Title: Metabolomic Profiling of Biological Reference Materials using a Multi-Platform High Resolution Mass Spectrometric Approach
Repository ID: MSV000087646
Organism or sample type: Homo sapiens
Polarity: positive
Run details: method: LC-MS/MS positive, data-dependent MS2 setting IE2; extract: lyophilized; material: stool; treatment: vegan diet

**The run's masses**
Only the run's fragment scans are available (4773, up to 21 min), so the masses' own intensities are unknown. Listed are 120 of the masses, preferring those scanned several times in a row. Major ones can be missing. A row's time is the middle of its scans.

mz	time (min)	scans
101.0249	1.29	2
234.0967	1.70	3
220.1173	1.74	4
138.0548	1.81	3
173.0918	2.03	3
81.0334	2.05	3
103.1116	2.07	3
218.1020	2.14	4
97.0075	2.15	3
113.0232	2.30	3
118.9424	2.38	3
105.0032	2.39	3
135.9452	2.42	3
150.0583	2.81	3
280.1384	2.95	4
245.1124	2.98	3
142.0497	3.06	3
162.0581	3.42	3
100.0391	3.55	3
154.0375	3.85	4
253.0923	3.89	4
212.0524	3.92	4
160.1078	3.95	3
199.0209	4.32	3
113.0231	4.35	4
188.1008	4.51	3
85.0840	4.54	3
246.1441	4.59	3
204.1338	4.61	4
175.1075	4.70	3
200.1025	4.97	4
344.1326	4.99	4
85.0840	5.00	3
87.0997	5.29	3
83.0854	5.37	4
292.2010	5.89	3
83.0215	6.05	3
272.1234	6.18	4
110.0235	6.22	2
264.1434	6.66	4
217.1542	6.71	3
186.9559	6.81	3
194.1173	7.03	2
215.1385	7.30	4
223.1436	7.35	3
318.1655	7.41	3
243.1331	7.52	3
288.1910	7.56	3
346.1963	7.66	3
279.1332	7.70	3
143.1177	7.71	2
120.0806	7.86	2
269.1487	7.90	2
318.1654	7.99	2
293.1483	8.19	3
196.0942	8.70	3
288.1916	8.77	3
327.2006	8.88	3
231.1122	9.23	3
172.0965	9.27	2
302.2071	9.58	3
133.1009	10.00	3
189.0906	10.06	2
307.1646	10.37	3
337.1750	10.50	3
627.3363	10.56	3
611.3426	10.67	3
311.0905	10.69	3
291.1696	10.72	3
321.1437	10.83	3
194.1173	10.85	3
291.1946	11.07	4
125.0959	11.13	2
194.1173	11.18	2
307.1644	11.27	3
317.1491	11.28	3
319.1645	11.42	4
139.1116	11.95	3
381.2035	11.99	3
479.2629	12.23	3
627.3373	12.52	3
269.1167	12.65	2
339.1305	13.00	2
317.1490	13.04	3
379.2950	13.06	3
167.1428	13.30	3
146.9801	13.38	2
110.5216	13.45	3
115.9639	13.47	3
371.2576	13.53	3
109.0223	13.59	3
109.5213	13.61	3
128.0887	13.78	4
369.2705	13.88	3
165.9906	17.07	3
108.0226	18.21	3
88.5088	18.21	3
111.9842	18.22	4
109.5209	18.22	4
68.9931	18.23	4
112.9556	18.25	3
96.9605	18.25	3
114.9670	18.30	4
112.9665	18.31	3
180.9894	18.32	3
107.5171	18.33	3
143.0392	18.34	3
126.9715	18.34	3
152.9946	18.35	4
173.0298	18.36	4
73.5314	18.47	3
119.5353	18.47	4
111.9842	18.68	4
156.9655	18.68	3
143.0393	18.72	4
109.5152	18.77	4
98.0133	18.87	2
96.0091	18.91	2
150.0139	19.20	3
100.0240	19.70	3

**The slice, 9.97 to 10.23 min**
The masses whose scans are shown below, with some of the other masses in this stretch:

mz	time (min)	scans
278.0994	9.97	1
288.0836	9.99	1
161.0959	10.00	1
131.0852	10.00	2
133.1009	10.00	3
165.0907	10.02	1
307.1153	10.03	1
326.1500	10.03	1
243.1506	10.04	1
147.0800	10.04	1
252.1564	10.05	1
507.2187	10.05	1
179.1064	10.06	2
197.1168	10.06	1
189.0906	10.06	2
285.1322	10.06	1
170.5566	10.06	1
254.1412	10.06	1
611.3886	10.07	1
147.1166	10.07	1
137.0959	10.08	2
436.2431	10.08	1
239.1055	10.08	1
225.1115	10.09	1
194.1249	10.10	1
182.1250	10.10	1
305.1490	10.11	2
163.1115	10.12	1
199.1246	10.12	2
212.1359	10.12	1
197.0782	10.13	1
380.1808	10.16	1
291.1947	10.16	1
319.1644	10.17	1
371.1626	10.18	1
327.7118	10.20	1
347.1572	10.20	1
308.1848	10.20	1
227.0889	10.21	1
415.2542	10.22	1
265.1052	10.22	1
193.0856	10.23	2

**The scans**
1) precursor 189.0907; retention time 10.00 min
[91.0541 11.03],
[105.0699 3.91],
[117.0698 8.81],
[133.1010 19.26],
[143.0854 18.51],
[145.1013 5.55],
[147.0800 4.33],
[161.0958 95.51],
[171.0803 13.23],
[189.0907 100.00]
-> Composition C12H13O2+; not identified further. Confidence 1.00.
Candidates for C12H14O3 [M+H-H2O]+, with the chance of each: 7-(5-oxocyclopenten-1-yl)hept-5-ynoic acid, O=C(O)CCCC#CCC1=CCCC1=O: 0.07; 9-butylidene-8,10-dioxatricyclo[4.3.1.01,6]dec-4-en-7-one, CCCC=C1OC(=O)C23C=CCCC12O3: 0.03; not listed: 0.90

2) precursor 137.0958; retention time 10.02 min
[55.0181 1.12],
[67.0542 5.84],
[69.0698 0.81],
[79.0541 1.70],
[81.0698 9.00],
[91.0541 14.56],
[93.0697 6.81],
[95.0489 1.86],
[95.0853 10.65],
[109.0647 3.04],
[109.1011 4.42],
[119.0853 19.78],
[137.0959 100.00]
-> Assigned ions: 119.0853 C9H11+, 91.0541 C7H7+. Composition C9H13O+; not identified further. Confidence 1.00.

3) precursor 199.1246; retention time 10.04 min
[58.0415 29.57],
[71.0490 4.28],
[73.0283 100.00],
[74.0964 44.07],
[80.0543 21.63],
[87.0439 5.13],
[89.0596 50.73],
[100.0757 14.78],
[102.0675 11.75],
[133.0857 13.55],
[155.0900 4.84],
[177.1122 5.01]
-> Low-mass fragments fit 74.0964 C4H12N+.

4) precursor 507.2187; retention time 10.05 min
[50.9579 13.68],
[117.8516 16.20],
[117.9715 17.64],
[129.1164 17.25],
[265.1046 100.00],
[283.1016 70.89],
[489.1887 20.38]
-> Tentative composition C24H36NaO10+. Confidence 0.51.

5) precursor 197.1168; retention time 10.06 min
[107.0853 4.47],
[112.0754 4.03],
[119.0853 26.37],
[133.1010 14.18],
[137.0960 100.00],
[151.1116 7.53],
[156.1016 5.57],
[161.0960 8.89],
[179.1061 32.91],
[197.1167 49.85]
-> Fragments: 179.1061 C11H15O2+, 161.0960 C11H13O+, 151.1116 C10H15O+, 137.0960 C9H13O+, 133.1010 C10H13+, 119.0853 C9H11+. Composition C11H17O3+; not identified further. Confidence 1.00.

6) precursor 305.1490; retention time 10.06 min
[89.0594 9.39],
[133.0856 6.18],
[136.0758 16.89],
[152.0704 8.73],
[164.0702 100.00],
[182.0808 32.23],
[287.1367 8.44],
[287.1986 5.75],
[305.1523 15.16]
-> Fragment formulas: 182.0808 C9H12NO3+, 164.0702 C9H10NO2+, 136.0758 C8H10NO+. Composition C16H21N2O4+; not identified further. Confidence 1.00. Class: Pyridines and derivatives.

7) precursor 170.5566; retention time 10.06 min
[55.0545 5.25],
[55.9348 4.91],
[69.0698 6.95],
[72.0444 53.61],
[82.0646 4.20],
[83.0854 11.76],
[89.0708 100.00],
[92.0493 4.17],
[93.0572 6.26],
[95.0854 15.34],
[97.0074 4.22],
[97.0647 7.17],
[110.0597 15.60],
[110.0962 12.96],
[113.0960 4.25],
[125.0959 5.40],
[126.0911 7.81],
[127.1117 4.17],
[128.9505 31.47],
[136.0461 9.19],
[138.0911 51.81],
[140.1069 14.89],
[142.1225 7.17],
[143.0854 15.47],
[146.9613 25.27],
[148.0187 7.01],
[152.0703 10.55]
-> Unassigned.

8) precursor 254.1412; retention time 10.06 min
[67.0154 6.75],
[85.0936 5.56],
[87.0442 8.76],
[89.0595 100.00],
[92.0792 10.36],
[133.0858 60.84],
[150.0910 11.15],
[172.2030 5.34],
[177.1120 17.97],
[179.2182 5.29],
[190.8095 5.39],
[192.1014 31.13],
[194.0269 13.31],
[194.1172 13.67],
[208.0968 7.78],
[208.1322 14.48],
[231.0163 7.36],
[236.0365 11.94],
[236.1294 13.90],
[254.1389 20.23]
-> Low-mass fragments fit 133.0858 C6H13O3+, 89.0595 C4H9O2+.

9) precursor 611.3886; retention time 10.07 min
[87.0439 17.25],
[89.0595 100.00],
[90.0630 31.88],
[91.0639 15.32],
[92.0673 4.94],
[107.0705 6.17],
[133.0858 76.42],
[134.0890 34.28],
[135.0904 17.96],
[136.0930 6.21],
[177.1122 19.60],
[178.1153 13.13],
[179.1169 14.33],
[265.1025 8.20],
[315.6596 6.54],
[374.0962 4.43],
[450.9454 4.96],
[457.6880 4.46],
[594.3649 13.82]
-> Low-mass fragments fit 133.0858 C6H13O3+, 107.0705 C4H11O3+, 89.0595 C4H9O2+, 87.0439 C4H7O2+.

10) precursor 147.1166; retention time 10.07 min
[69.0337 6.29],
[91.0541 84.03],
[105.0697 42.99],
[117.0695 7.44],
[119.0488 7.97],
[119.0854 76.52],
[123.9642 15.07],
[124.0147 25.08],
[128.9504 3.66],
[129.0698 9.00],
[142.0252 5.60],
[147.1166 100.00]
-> Composition C11H15+; not identified further. Confidence 1.00.

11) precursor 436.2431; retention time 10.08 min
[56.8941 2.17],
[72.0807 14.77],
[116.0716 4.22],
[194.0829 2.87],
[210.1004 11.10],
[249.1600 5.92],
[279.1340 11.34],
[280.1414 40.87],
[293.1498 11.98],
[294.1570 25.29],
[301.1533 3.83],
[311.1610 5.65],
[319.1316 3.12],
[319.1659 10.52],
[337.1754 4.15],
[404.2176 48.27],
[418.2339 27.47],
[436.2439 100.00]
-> Composition C22H34N3O6+; not identified further. Confidence 0.90.

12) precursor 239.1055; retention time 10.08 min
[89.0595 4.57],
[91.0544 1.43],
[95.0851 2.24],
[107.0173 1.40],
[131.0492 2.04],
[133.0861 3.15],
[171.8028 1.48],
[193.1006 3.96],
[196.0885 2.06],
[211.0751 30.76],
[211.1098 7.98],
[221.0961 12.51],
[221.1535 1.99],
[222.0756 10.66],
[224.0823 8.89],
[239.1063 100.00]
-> Peaks explained: 221.0961 C16H13O+, 211.0751 C14H11O2+, 193.1006 C15H13+, 131.0492 C9H7O+. Composition C16H15O2+; not identified further. Confidence 1.00.

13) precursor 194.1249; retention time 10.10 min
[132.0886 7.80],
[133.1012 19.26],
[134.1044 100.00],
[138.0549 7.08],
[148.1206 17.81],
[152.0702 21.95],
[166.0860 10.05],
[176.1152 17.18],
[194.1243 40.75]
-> Precursor loses H2O to 176.1152, CH2O2 to 148.1206, C2H4O2 to 134.1044. Tentative composition C12H17O2+. What was isolated is the M+1 isotope of that ion.

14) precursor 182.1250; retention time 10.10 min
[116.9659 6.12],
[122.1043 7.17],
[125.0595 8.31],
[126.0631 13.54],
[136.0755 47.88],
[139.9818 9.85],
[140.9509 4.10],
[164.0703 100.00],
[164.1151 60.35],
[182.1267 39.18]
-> Precursor loses H2O to 164.1151, C4H8 to 126.0631.

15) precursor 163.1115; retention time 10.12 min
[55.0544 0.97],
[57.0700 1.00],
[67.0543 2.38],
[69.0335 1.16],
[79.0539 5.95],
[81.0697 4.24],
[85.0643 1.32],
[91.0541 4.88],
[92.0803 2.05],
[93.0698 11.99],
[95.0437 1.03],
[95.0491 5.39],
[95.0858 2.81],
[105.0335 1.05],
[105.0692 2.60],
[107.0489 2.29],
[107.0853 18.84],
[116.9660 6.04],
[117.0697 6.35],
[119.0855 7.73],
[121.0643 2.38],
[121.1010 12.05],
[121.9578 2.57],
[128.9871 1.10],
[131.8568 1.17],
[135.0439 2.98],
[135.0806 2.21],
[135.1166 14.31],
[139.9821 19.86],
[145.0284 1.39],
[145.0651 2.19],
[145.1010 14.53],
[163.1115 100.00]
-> Precursor loses H2O to 145.1010, CO to 135.1166, C2H2O to 121.1010, C2H6O to 117.0697. Composition C11H15O+; not identified further. Confidence 1.00.

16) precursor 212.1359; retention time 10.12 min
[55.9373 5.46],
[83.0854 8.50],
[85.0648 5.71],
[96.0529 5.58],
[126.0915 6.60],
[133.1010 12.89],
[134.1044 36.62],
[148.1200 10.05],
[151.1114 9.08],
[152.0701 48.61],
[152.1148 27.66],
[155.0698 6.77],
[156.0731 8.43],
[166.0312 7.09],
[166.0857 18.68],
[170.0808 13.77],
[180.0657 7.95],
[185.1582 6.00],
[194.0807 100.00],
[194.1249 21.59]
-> Precursor loses H2O to 194.1249, C2H4O2 to 152.1148, CH2O2 + H2O to 148.1200. Composition C12H19O3+; not identified further. What was isolated is the M+1 isotope of that ion.

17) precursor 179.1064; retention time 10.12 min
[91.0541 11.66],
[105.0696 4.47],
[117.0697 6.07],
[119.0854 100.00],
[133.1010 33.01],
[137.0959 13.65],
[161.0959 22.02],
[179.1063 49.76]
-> Assigned product ions: 161.0959 C11H13O+, 137.0959 C9H13O+, 133.1010 C10H13+, 119.0854 C9H11+, 117.0697 C9H9+, 91.0541 C7H7+. Composition C11H15O2+; not identified further. Confidence 1.00.

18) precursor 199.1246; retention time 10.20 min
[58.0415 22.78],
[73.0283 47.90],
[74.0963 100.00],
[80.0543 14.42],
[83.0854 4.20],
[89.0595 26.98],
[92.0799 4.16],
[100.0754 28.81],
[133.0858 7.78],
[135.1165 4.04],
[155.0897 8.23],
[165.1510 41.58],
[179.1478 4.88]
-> Low-mass fragments fit 74.0963 C4H12N+.

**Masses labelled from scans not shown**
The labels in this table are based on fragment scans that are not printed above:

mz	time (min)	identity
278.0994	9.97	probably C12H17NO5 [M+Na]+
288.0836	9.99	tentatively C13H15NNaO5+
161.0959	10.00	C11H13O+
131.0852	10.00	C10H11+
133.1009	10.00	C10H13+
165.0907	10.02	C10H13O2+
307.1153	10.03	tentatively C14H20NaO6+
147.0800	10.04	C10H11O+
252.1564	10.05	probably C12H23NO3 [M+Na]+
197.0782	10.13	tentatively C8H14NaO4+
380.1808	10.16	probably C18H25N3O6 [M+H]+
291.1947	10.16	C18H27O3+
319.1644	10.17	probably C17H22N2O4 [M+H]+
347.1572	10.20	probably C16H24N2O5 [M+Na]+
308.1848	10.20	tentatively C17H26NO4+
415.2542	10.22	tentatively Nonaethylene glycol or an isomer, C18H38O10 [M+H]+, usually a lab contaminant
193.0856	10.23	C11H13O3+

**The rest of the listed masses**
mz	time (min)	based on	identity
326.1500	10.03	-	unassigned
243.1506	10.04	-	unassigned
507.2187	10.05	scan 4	tentatively C24H36NaO10+
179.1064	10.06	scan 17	C11H15O2+
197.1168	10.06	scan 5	C11H17O3+
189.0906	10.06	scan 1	C12H13O2+
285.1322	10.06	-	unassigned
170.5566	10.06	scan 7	unassigned
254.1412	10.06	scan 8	unassigned
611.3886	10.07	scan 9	unassigned
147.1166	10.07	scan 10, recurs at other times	C11H15+ (perhaps background, or a peak's tail)
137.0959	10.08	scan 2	C9H13O+
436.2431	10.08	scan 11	C22H34N3O6+
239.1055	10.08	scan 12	C16H15O2+
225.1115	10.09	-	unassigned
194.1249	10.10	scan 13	perhaps an isotope peak of C12H17O2+
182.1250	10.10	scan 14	unassigned
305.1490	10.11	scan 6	C16H21N2O4+
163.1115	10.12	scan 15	C11H15O+
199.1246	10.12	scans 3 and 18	unassigned
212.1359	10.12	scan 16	perhaps an isotope peak of C12H19O3+
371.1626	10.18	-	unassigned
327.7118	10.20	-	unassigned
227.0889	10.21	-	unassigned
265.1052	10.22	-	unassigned